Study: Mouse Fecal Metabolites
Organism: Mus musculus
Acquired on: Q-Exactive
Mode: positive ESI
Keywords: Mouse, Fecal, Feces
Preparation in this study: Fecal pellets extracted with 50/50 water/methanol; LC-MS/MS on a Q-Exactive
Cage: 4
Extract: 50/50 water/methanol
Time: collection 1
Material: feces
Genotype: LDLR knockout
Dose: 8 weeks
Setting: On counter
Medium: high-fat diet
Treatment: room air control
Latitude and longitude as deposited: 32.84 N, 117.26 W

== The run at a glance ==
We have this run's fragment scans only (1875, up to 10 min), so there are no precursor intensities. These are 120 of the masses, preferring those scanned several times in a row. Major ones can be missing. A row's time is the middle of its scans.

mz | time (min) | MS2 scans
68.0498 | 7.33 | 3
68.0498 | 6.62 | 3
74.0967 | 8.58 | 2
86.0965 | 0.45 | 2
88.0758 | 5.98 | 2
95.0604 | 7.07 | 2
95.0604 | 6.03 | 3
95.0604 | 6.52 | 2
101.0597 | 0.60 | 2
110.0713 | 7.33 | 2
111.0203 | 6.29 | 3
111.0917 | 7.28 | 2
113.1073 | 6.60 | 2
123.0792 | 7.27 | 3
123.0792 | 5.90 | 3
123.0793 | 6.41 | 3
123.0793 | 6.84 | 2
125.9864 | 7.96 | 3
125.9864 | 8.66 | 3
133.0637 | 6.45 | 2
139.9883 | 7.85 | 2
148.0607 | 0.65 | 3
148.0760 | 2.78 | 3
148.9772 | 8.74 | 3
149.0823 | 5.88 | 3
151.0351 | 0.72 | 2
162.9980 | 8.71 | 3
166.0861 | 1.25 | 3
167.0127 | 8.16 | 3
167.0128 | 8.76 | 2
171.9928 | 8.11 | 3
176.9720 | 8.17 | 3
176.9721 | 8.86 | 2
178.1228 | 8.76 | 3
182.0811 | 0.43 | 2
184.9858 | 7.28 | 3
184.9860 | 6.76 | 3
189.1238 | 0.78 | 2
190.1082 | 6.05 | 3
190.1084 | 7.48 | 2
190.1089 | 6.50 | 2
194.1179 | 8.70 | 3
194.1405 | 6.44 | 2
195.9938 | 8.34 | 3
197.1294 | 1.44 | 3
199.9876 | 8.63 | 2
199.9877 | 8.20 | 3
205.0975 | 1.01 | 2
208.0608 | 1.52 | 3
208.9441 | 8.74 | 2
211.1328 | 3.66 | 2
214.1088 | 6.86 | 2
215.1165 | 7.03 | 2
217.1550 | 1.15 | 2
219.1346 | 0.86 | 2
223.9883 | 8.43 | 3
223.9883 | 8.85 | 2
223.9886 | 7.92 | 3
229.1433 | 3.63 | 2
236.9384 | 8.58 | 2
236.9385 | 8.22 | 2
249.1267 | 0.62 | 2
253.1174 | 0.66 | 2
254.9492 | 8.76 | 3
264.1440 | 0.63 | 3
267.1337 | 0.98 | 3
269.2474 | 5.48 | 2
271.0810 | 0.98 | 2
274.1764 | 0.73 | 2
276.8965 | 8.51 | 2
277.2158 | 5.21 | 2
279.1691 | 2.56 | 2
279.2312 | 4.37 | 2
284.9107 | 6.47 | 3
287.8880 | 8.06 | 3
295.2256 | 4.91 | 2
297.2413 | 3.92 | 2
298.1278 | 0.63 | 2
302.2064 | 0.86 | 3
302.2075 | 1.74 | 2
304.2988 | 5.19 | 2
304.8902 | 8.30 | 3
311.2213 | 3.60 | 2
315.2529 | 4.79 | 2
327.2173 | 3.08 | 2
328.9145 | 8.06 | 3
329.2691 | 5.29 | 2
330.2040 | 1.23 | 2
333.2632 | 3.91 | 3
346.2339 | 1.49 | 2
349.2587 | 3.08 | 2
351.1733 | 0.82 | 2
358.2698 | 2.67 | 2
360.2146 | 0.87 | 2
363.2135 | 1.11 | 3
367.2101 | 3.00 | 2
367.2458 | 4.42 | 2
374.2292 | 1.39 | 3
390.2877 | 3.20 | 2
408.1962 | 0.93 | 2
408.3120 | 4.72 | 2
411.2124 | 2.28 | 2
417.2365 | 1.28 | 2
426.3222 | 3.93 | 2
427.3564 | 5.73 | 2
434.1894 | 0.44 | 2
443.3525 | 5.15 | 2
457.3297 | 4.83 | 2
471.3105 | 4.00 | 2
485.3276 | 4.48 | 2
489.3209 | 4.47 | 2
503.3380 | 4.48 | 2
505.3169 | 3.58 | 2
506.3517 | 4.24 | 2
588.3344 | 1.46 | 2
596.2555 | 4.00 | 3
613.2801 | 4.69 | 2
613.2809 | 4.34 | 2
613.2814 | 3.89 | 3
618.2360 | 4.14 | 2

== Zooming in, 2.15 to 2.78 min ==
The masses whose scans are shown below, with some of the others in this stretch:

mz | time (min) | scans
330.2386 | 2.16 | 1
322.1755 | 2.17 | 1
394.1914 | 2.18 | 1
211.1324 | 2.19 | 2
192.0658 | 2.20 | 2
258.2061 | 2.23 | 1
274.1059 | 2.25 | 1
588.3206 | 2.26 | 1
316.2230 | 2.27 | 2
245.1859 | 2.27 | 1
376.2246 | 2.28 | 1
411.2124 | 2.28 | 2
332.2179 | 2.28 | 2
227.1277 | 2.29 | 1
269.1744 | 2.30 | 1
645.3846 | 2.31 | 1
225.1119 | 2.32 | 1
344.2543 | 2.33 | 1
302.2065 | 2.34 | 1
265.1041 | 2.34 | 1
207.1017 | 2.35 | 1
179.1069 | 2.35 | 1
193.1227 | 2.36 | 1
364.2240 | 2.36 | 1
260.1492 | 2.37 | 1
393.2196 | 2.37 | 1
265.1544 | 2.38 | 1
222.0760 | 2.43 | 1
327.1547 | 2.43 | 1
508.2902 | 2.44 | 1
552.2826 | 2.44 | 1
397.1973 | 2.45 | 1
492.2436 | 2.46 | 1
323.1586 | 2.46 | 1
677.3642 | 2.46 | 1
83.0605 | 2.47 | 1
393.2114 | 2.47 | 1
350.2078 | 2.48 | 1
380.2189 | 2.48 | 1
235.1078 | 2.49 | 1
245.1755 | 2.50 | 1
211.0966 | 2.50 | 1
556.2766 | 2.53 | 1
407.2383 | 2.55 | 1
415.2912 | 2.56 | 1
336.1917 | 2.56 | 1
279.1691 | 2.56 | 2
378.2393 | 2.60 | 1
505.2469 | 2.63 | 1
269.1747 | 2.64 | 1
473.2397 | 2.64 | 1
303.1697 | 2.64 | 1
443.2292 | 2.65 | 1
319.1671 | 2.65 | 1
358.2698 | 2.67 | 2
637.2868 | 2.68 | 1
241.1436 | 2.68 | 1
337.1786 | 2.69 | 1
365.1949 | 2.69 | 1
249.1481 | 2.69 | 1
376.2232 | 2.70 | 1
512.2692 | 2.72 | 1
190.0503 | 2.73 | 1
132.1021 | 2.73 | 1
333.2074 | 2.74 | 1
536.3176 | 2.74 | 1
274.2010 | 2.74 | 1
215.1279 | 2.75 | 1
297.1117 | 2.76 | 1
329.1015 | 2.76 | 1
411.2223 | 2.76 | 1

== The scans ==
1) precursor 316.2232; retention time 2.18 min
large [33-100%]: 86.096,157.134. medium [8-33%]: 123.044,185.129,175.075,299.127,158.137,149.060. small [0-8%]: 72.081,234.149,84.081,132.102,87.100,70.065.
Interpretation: Ion C15H30N3O4+, likely [M+H]+ of C15H29N3O4; structure open. (p = 0.95).
Annotated peaks:
- 70.065: C4H8N+
- 72.081: C4H10N+
- 84.081: C5H10N+
- 86.096: C5H12N+
- 123.044: C7H7O2+
- 132.102: C6H14NO2+ (C9H16N2O2 lost)
- 149.060: C9H9O2+
- 157.134: C8H17N2O+ (C7H13NO3 lost)
- 185.129: C9H17N2O2+ (C6H13NO2 lost)
- 234.149: C14H20NO2+
Candidates for C15H29N3O4 [M+H]+, with the chance of each:
- Ala-Ile-Ile, CCC(C)C(NC(=O)C(NC(=O)C(C)N)C(C)CC)C(=O)O 8%
- Ala-Ile-Leu, CCC(C)C(NC(=O)C(C)N)C(=O)NC(CC(C)C)C(=O)O 6%
- Ala-Leu-Ile, CCC(C)C(NC(=O)C(CC(C)C)NC(=O)C(C)N)C(=O)O 5%
- Ala-Leu-Leu, CC(C)CC(NC(=O)C(CC(C)C)NC(=O)C(C)N)C(=O)O 3%
- not listed 78%

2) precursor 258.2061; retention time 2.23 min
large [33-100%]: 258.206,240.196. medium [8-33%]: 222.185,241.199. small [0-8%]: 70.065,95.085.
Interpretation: Ion C14H28NO3+, likely [M+H]+ of C14H27NO3; structure open. (p = 0.95).
Annotated peaks:
- 70.065: C4H8N+ (C10H20O3 lost)
- 95.085: C7H11+ (C7H17NO3 lost)
- 222.185: C14H24NO+ (2 H2O lost)
- 240.196: C14H26NO2+ (H2O lost)
- 258.206: precursor
Candidates for C14H27NO3 [M+H]+, with the chance of each:
- CC1NC(CCCCCCCC(=O)O)CCC1O 21%
- not listed 79%

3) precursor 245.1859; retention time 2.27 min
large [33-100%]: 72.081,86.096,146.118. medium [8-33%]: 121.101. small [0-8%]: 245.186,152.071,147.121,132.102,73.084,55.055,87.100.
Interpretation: Ion C12H25N2O3+, likely [M+H]+ of C12H24N2O3; structure open. (p = 1.00). Class: Carboxylic acids and derivatives.
Annotated peaks:
- 55.055: C4H7+ (C8H18N2O3 lost)
- 72.081: C4H10N+ (C8H15NO3 lost)
- 86.096: C5H12N+ (C7H13NO3 lost)
- 132.102: C6H14NO2+ (C6H11NO lost)
- 146.118: C7H16NO2+ (C5H9NO lost)
- 245.186: precursor

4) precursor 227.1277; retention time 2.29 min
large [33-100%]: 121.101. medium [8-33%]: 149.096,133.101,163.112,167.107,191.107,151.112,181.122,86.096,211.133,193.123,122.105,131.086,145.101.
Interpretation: Level 4: C12H19O4+.
Annotated peaks:
- 131.086: C10H11+
- 133.101: C10H13+ (C2H6O4 lost)
- 145.101: C11H13+
- 149.096: C10H13O+ (C2H6O3 lost)
- 151.112: C10H15O+ (C2H4O3 lost)
- 163.112: C11H15O+ (CH2O2 + H2O lost)
- 167.107: C10H15O2+ (C2H4O2 lost)
- 181.122: C11H17O2+ (CH2O2 lost)
- 191.107: C12H15O2+ (2 H2O lost)

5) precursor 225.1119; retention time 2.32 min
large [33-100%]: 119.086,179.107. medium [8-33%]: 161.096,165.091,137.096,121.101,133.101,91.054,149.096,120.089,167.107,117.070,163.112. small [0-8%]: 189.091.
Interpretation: Ion formula C12H17O4+; adduct and structure open. (p = 1.00).
Annotated peaks:
- 91.054: C7H7+ (C5H10O4 lost)
- 117.070: C9H9+ (C3H8O4 lost)
- 119.086: C9H11+ (C3H6O4 lost)
- 133.101: C10H13+ (C2H4O4 lost)
- 137.096: C9H13O+ (C3H4O3 lost)
- 149.096: C10H13O+ (C2H4O3 lost)
- 161.096: C11H13O+ (CH2O2 + H2O lost)
- 163.112: C11H15O+ (CH2O3 lost)
- 165.091: C10H13O2+ (C2H4O2 lost)
- 167.107: C10H15O2+ (C2H2O2 lost)
- 179.107: C11H15O2+ (CH2O2 lost)
- 189.091: C12H13O2+ (2 H2O lost)

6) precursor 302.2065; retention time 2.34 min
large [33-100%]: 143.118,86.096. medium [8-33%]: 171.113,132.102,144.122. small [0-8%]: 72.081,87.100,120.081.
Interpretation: Ion C14H28N3O4+, likely [M+H]+ of C14H27N3O4; structure open. (p = 0.98).
Annotated peaks:
- 72.081: C4H10N+
- 86.096: C5H12N+
- 120.081: C8H10N+
- 132.102: C6H14NO2+ (C8H14N2O2 lost)
- 143.118: C7H15N2O+ (C7H13NO3 lost)
- 171.113: C8H15N2O2+ (C6H13NO2 lost)
Candidates for C14H27N3O4 [M+H]+, with the chance of each:
- Gly-Ile-Ile, CCC(C)C(NC(=O)C(NC(=O)CN)C(C)CC)C(=O)O 17%
- Gly-Leu-Ile, CCC(C)C(NC(=O)C(CC(C)C)NC(=O)CN)C(=O)O 5%
- Gly-Ile-Leu, CCC(C)C(NC(=O)CN)C(=O)NC(CC(C)C)C(=O)O 4%
- not listed 74%

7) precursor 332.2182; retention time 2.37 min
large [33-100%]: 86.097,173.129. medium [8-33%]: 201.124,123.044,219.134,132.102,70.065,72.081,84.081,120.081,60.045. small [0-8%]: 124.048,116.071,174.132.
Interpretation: Ion C15H30N3O5+, likely [M+H]+ of C15H29N3O5; structure open. (p = 0.95).
Annotated peaks:
- 60.045: C2H6NO+
- 70.065: C4H8N+
- 72.081: C4H10N+
- 84.081: C5H10N+
- 86.097: C5H12N+
- 116.071: C5H10NO2+
- 120.081: C8H10N+
- 123.044: C7H7O2+
- 132.102: C6H14NO2+
- 173.129: C8H17N2O2+ (C7H13NO3 lost)
- 201.124: C9H17N2O3+ (C6H13NO2 lost)
- 219.134: C9H19N2O4+ (C6H11NO lost)
Candidates for C15H29N3O5 [M+H]+, with the chance of each:
- Ile-Ser-Ile, CCC(C)C(N)C(=O)NC(CO)C(=O)NC(C(=O)O)C(C)CC 11%
- Leu-Ser-Leu, CC(C)CC(N)C(=O)NC(CO)C(=O)NC(CC(C)C)C(=O)O 6%
- Ile-Ser-Leu, CCC(C)C(N)C(=O)NC(CO)C(=O)NC(CC(C)C)C(=O)O 4%
- Leu-Ser-Ile, CCC(C)C(NC(=O)C(CO)NC(=O)C(N)CC(C)C)C(=O)O 4%
- not listed 75%

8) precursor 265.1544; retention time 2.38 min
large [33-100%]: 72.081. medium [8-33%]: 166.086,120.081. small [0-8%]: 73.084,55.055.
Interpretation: [M+H]+ of Valylphenylalanine (C14H20N2O3); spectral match. CC(C)C(N)C(=O)NC(Cc1ccccc1)C(=O)O. (Organic acids and derivatives > Carboxylic acids and derivatives).
Annotated peaks:
- 55.055: C4H7+
- 72.081: C4H10N+ valine immonium
- 120.081: C8H10N+ phenylalanine immonium
- 166.086: C9H12NO2+ (piece *NC(Cc1ccccc1)C(=O)O)

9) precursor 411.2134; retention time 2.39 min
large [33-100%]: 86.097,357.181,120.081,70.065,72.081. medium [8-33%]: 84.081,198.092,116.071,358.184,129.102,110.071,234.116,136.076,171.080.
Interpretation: Ion C20H31N2O7+, likely [M+H]+ of C20H30N2O7; structure open. This scan alone may not settle the call. (p = 0.74).
Annotated peaks:
- 70.065: C4H8N+
- 72.081: C4H10N+
- 84.081: C5H10N+
- 86.097: C5H12N+
- 116.071: C5H10NO2+
- 120.081: C8H10N+
- 129.102: C6H13N2O+
- 136.076: C8H10NO+
- 171.080: C12H11O+
- 198.092: C13H12NO+
- 357.181: C20H25N2O4+ (3 H2O lost)

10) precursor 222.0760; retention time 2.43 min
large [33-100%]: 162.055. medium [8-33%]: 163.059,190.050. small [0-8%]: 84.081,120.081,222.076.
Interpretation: Ion formula probably C11H12NO4+. (p = 0.66).
Annotated peaks:
- 120.081: C8H10N+ (C3H2O4 lost)
- 162.055: C9H8NO2+ (C2H4O2 lost)
- 190.050: C10H8NO3+ (CH4O lost)
- 222.076: precursor

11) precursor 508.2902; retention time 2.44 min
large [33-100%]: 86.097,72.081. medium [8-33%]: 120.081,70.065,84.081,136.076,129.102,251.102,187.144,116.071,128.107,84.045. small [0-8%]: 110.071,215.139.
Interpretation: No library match. No confident formula. Fragments with one fitting formula: 120.081 C8H10N+, 116.071 C5H10NO2+, 86.097 C5H12N+, 84.081 C5H10N+, 84.045 C4H6NO+, 72.081 C4H10N+, 70.065 C4H8N+. Often a marker: 120.081 (phenylalanine immonium), 86.097 (leucine or isoleucine immonium), 70.065 (proline immonium); isomers are possible.

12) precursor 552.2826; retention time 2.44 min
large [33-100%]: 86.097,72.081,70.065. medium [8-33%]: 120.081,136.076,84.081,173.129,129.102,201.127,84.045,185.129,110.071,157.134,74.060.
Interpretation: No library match. No confident formula. Fragments with one fitting formula: 120.081 C8H10N+, 86.097 C5H12N+, 84.081 C5H10N+, 84.045 C4H6NO+, 74.060 C3H8NO+, 72.081 C4H10N+, 70.065 C4H8N+. Often a marker: 120.081 (phenylalanine immonium), 86.097 (leucine or isoleucine immonium), 84.081 (lysine or pipecolate immonium); isomers are possible.

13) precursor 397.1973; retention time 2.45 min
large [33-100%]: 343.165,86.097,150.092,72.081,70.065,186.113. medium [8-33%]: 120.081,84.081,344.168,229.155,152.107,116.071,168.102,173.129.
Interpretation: Ion C19H29N2O7+, likely [M+H]+ of C19H28N2O7; structure open. (p = 0.91).
Annotated peaks:
- 70.065: C4H8N+
- 72.081: C4H10N+
- 84.081: C5H10N+
- 86.097: C5H12N+
- 116.071: C5H10NO2+
- 120.081: C8H10N+
- 150.092: C9H12NO+
- 152.107: C9H14NO+
- 168.102: C9H14NO2+
- 173.129: C8H17N2O2+
- 186.113: C9H16NO3+
- 229.155: C11H21N2O3+ (C8H8O4 lost)
- 343.165: C19H23N2O4+ (3 H2O lost)

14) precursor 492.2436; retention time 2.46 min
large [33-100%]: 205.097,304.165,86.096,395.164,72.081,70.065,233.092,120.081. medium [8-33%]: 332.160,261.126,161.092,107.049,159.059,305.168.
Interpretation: Ion formula probably C23H34N5O7+. (p = 0.53).
Annotated peaks:
- 70.065: C4H8N+
- 72.081: C4H10N+
- 86.096: C5H12N+
- 107.049: C7H7O+
- 120.081: C8H10N+
- 161.092: C6H13N2O3+
- 205.097: C11H13N2O2+
- 233.092: C12H13N2O3+
- 304.165: C16H22N3O3+ (C7H12N2O4 lost)
- 332.160: C17H22N3O4+ (C6H12N2O3 lost)
- 395.164: C22H23N2O5+

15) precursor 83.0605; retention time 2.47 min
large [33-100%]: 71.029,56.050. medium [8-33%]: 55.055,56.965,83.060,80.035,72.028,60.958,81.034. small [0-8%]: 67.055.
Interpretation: Ion formula C4H7N2+; adduct and structure open. This scan alone may not settle the call. Much of the strong signal is not assigned to this ion.

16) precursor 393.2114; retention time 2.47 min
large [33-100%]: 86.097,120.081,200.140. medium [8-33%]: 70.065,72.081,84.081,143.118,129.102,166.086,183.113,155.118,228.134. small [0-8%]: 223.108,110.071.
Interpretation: Ion C19H29N4O5+, likely [M+H]+ of C19H28N4O5; structure open. (p = 0.98). Class: Polypeptides.
Annotated peaks:
- 70.065: C4H8N+
- 72.081: C4H10N+
- 84.081: C5H10N+
- 86.097: C5H12N+
- 110.071: C5H8N3+
- 120.081: C8H10N+
- 129.102: C6H13N2O+
- 143.118: C7H15N2O+
- 155.118: C8H15N2O+
- 166.086: C9H12NO2+
- 183.113: C9H15N2O2+
- 200.140: C9H18N3O2+ (C10H11NO3 lost)
- 223.108: C11H15N2O3+ (C8H14N2O2 lost)
- 228.134: C10H18N3O3+ (C9H11NO2 lost)

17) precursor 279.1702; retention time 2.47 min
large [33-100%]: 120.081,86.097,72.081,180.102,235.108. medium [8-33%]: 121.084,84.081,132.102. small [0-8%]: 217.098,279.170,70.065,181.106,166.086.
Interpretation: Ion C15H23N2O3+, likely [M+H]+ of C15H22N2O3; structure open. (p = 0.96). Class: Carboxylic acids and derivatives.
Annotated peaks:
- 70.065: C4H8N+
- 72.081: C4H10N+
- 84.081: C5H10N+ (C10H13NO3 lost)
- 86.097: C5H12N+ (C10H11NO3 lost)
- 120.081: C8H10N+ (C7H13NO3 lost)
- 132.102: C6H14NO2+ (C9H9NO lost)
- 166.086: C9H12NO2+ (C6H11NO lost)
- 180.102: C10H14NO2+ (C5H9NO lost)
- 217.098: C12H13N2O2+
- 235.108: C12H15N2O3+ (C3H8 lost)
- 279.170: precursor
Candidates for C15H22N2O3 [M+H]+, with the chance of each:
- COC(=O)C(Cc1ccccc1)NC(=O)C(N)C(C)C 20%
- not listed 80%

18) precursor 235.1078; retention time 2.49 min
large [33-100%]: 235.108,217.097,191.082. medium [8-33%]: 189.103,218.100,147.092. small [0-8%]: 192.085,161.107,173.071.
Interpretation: Ion formula C12H15N2O3+; adduct and structure open. (p = 1.00).
Annotated peaks:
- 147.092: C9H11N2+ (C3H4O3 lost)
- 161.107: C10H13N2+ (C2H2O3 lost)
- 173.071: C10H9N2O+ (C2H6O2 lost)
- 189.103: C11H13N2O+ (CH2O2 lost)
- 191.082: C10H11N2O2+ (C2H4O lost)
- 217.097: C12H13N2O2+ (H2O lost)
- 235.108: precursor

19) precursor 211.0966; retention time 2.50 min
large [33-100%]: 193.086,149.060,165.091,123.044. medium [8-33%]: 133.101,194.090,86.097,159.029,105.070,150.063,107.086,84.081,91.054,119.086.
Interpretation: Formula C11H14O4 ([M+H]+), rings plus double bonds: 5. No structure assigned.
Annotated peaks:
- 91.054: C7H7+ (C4H8O4 lost)
- 105.070: C8H9+ (C3H6O4 lost)
- 107.086: C8H11+ (C3H4O4 lost)
- 119.086: C9H11+ (C2H4O4 lost)
- 123.044: C7H7O2+ (C4H8O2 lost)
- 133.101: C10H13+ (CH2O4 lost)
- 149.060: C9H9O2+ (C2H6O2 lost)
- 165.091: C10H13O2+ (CH2O2 lost)
- 193.086: C11H13O3+ (H2O lost)

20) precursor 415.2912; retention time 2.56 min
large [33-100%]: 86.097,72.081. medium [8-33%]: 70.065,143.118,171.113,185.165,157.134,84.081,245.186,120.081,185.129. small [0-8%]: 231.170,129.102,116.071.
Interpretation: Ion C20H39N4O5+, likely [M+H]+ of C20H38N4O5; structure open. (p = 0.96). Class: Polypeptides.
Annotated peaks:
- 70.065: C4H8N+
- 72.081: C4H10N+
- 84.081: C5H10N+
- 86.097: C5H12N+
- 116.071: C5H10NO2+
- 120.081: C8H10N+
- 129.102: C6H13N2O+
- 143.118: C7H15N2O+
- 157.134: C8H17N2O+
- 171.113: C8H15N2O2+
- 185.129: C9H17N2O2+
- 185.165: C10H21N2O+
- 231.170: C11H23N2O3+ (C9H16N2O2 lost)
- 245.186: C12H25N2O3+ (C8H14N2O2 lost)

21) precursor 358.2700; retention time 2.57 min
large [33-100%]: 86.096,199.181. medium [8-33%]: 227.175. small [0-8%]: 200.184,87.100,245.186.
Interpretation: Ion C18H36N3O4+, likely [M+H]+ of C18H35N3O4; structure open. (p = 0.99).
Annotated peaks:
- 86.096: C5H12N+
- 199.181: C11H23N2O+ (C7H13NO3 lost)
- 227.175: C12H23N2O2+ (C6H13NO2 lost)
- 245.186: C12H25N2O3+ (C6H11NO lost)
Candidates for C18H35N3O4 [M+H]+, with the chance of each:
- Leu-leu-leu, CC(C)CC(N)C(=O)NC(CC(C)C)C(=O)NC(CC(C)C)C(=O)O 15%
- Ile-Ile-Ile, CCC(C)C(N)C(=O)NC(C(=O)NC(C(=O)O)C(C)CC)C(C)CC 4%
- not listed 81%

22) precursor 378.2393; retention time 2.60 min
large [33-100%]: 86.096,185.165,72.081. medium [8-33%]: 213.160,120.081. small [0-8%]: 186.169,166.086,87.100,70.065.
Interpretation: Ion C20H32N3O4+, likely [M+H]+ of C20H31N3O4; structure open. (p = 0.98). Class: Polypeptides.
Annotated peaks:
- 70.065: C4H8N+
- 72.081: C4H10N+
- 86.096: C5H12N+
- 120.081: C8H10N+
- 166.086: C9H12NO2+
- 185.165: C10H21N2O+ (C10H11NO3 lost)
- 213.160: C11H21N2O2+ (C9H11NO2 lost)
Candidates for C20H31N3O4 [M+H]+, with the chance of each:
- Ile-Val-Phe, CCC(C)C(N)C(=O)NC(C(=O)NC(Cc1ccccc1)C(=O)O)C(C)C 44%
- Leu-Val-Phe, CC(C)CC(N)C(=O)NC(C(=O)NC(Cc1ccccc1)C(=O)O)C(C)C 4%
- Val-Ile-Phe, CCC(C)C(NC(=O)C(N)C(C)C)C(=O)NC(Cc1ccccc1)C(=O)O 3%
- not listed 49%

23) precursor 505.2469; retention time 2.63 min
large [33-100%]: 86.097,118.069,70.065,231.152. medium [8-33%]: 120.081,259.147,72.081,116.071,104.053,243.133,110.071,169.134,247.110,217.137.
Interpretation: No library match. No confident formula. Fragments with one fitting formula: 120.081 C8H10N+, 116.071 C5H10NO2+, 86.097 C5H12N+, 72.081 C4H10N+, 70.065 C4H8N+. Often a marker: 120.081 (phenylalanine immonium), 86.097 (leucine or isoleucine immonium), 70.065 (proline immonium); isomers are possible.

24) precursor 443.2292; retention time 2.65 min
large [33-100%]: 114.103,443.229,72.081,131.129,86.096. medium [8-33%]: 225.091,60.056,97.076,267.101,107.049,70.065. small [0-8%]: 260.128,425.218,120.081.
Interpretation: Ion C23H31N4O5+, likely [M+H]+ of C23H30N4O5; structure open. (p = 0.99).
Annotated peaks:
- 70.065: C4H8N+
- 72.081: C4H10N+
- 86.096: C5H12N+
- 97.076: C5H9N2+
- 107.049: C7H7O+
- 114.103: C5H12N3+
- 120.081: C8H10N+
- 131.129: C5H15N4+
- 225.091: C15H13O2+
- 260.128: C15H18NO3+ (C8H13N3O2 lost)
- 267.101: C17H15O3+ (C6H16N4O2 lost)
- 425.218: C23H29N4O4+ (H2O lost)
- 443.229: precursor

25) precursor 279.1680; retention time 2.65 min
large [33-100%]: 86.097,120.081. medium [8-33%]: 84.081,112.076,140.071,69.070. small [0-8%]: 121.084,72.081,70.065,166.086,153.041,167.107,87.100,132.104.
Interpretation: C15H22N2O3, [M+H]+: H-Leu-Phe-OH or an isomer (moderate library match). CC(C)CC(N)C(=O)NC(Cc1ccccc1)C(=O)O. Belongs to Carboxylic acids and derivatives.
Annotated peaks:
- 69.070: C5H9+
- 70.065: C4H8N+
- 72.081: C4H10N+
- 84.081: C5H10N+ (C10H13NO3 lost)
- 86.097: C5H12N+ (C10H11NO3 lost)
- 120.081: C8H10N+ (C7H13NO3 lost)
- 166.086: C9H12NO2+ (C6H11NO lost)

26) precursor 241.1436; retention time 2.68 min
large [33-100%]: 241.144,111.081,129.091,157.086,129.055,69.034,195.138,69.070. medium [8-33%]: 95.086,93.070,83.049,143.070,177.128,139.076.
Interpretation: Ion C13H21O4+; neutral C13H20O4, RDBE 4; structure open.
Annotated peaks:
- 69.034: C4H5O+ (C9H16O3 lost)
- 69.070: C5H9+ (C8H12O4 lost)
- 83.049: C5H7O+ (C8H14O3 lost)
- 93.070: C7H9+ (C6H12O4 lost)
- 95.086: C7H11+ (C6H10O4 lost)
- 111.081: C7H11O+ (C6H10O3 lost)
- 129.055: C6H9O3+ (C7H12O lost)
- 129.091: C7H13O2+ (C6H8O2 lost)
- 139.076: C8H11O2+ (C5H10O2 lost)
- 143.070: C7H11O3+ (C6H10O lost)
- 157.086: C8H13O3+ (C5H8O lost)
- 177.128: C12H17O+ (CH2O2 + H2O lost)
- 195.138: C12H19O2+ (CH2O2 lost)
- 241.144: precursor

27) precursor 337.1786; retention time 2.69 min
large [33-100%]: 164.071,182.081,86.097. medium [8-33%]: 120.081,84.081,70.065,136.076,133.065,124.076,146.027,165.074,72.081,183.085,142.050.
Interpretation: Ion C17H25N2O5+, likely [M+H]+ of C17H24N2O5; structure open. (p = 0.85).
Annotated peaks:
- 70.065: C4H8N+
- 72.081: C4H10N+
- 84.081: C5H10N+
- 86.097: C5H12N+
- 120.081: C8H10N+
- 124.076: C7H10NO+
- 133.065: C9H9O+
- 136.076: C8H10NO+
- 142.050: C6H8NO3+ (C11H17NO2 lost)
- 164.071: C9H10NO2+ (C8H15NO3 lost)
- 182.081: C9H12NO3+ (C8H13NO2 lost)

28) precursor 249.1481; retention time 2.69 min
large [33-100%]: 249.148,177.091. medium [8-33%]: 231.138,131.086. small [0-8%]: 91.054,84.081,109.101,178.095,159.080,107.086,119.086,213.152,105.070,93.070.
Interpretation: Precursor ion composition C15H21O3+; no structure assigned.
Annotated peaks:
- 91.054: C7H7+ (C8H14O3 lost)
- 93.070: C7H9+ (C8H12O3 lost)
- 105.070: C8H9+ (C7H12O3 lost)
- 107.086: C8H11+ (C7H10O3 lost)
- 109.101: C8H13+ (C7H8O3 lost)
- 119.086: C9H11+ (C6H10O3 lost)
- 131.086: C10H11+ (C5H10O3 lost)
- 159.080: C11H11O+ (C4H10O2 lost)
- 177.091: C11H13O2+ (C4H8O lost)
- 231.138: C15H19O2+ (H2O lost)
- 249.148: precursor

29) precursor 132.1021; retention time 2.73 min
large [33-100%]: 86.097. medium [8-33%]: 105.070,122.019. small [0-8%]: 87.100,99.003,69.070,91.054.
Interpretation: Ion C6H14NO2+, likely [M+H]+ of C6H13NO2; structure open. (p = 0.98). Class: Carboxylic acids and derivatives.
Annotated peaks:
- 69.070: C5H9+ (CH5NO2 lost)
- 86.097: C5H12N+ (CH2O2 lost)
Candidates for C6H13NO2 [M+H]+, with the chance of each:
- Leucine, CC(C)CC(N)C(=O)O 15%
- Isoleucine, CCC(C)C(N)C(=O)O 4%
- Norleucine, CCCCC(N)C(=O)O 4%
- not listed 77%

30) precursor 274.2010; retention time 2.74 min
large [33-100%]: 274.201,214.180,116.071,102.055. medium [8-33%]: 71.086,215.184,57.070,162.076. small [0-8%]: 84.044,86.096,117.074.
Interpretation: Ion C14H28NO4+, likely [M+H]+ of C14H27NO4; structure open. (p = 0.89). Class: Carboxylic acids and derivatives.
Annotated peaks:
- 57.070: C4H9+
- 71.086: C5H11+
- 84.044: C4H6NO+ (C10H22O3 lost)
- 86.096: C5H12N+ (C9H16O4 lost)
- 102.055: C4H8NO2+ (C10H20O2 lost)
- 116.071: C5H10NO2+ (C9H18O2 lost)
- 162.076: C6H12NO4+ (C8H16 lost)
- 214.180: C12H24NO2+ (C2H4O2 lost)
- 274.201: precursor

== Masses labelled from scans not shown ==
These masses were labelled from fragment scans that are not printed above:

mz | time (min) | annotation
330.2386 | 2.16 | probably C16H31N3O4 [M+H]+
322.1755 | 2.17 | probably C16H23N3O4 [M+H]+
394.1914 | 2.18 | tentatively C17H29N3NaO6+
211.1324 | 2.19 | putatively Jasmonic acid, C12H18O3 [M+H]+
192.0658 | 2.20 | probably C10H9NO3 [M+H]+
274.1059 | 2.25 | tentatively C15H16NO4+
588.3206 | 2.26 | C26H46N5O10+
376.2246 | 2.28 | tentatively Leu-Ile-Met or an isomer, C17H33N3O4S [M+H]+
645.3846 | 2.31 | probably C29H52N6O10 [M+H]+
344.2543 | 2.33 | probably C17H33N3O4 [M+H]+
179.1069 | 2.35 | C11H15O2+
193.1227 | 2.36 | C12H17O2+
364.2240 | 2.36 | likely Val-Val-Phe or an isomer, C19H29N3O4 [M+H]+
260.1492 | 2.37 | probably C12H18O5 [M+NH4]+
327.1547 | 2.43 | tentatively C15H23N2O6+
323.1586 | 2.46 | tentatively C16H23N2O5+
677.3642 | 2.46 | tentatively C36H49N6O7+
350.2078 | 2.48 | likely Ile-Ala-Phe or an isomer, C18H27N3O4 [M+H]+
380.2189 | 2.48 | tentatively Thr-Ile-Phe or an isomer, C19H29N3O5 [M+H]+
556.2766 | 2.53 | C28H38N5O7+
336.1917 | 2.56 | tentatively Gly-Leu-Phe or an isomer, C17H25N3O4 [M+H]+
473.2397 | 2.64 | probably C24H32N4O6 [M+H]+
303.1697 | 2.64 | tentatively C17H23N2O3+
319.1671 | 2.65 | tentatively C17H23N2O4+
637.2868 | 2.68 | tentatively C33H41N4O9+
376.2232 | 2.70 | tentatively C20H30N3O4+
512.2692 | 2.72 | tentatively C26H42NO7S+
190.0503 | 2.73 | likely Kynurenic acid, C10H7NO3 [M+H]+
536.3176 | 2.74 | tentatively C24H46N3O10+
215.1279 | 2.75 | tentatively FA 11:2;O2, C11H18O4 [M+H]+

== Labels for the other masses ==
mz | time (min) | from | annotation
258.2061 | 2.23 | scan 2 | probably C14H27NO3 [M+H]+
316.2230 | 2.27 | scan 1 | probably C15H29N3O4 [M+H]+
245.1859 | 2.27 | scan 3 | probably C12H24N2O3 [M+H]+
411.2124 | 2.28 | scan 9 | probably C20H30N2O7 [M+H]+
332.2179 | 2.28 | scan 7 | probably C15H29N3O5 [M+H]+
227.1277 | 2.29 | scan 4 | C12H19O4+
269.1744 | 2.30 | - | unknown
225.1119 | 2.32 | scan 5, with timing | probably [M+H-H2O]+ of the molecule that gives 260.1492 (C12H18O5)
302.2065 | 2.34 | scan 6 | probably C14H27N3O4 [M+H]+
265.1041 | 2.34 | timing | probably [M+Na]+ of the molecule that gives 260.1492 (C12H18O5)
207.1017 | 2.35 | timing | probably [M+H-2H2O]+ of the molecule that gives 260.1492 (C12H18O5)
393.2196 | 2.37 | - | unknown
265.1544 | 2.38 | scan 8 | putatively Valylphenylalanine, C14H20N2O3 [M+H]+
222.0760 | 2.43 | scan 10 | tentatively C11H12NO4+
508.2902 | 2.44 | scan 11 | unknown
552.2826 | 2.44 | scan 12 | unknown
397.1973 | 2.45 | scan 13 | probably C19H28N2O7 [M+H]+
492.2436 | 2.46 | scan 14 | tentatively C23H34N5O7+
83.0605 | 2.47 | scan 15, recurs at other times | probably C4H7N2+ (the spectrum may be mixed) (perhaps background, or a peak's tail)
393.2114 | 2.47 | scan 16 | probably C19H28N4O5 [M+H]+
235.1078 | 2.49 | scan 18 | C12H15N2O3+
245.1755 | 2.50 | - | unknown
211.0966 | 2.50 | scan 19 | probably C11H14O4 [M+H]+
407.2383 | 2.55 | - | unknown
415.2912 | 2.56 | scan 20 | probably C20H38N4O5 [M+H]+
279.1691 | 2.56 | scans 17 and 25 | tentatively H-Leu-Phe-OH or an isomer, C15H22N2O3 [M+H]+
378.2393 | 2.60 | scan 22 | probably C20H31N3O4 [M+H]+
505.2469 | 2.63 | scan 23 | unknown
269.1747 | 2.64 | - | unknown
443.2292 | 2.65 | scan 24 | probably C23H30N4O5 [M+H]+
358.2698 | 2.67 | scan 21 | probably C18H35N3O4 [M+H]+
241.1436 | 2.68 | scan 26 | C13H21O4+
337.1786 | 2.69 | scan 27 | probably C17H24N2O5 [M+H]+
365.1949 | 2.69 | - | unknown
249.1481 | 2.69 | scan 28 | C15H21O3+
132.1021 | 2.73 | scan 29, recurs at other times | probably C6H13NO2 [M+H]+ (perhaps background, or a peak's tail)
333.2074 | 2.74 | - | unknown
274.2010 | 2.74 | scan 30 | probably C14H27NO4 [M+H]+
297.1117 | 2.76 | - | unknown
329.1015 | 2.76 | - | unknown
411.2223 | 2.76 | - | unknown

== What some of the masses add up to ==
- At 2.37 min, 4 masses probably come from one molecule, C12H18O5: 260.1492 [M+NH4]+, 265.1041 [M+Na]+, 225.1119 [M+H-H2O]+ and 207.1017 [M+H-2H2O]+.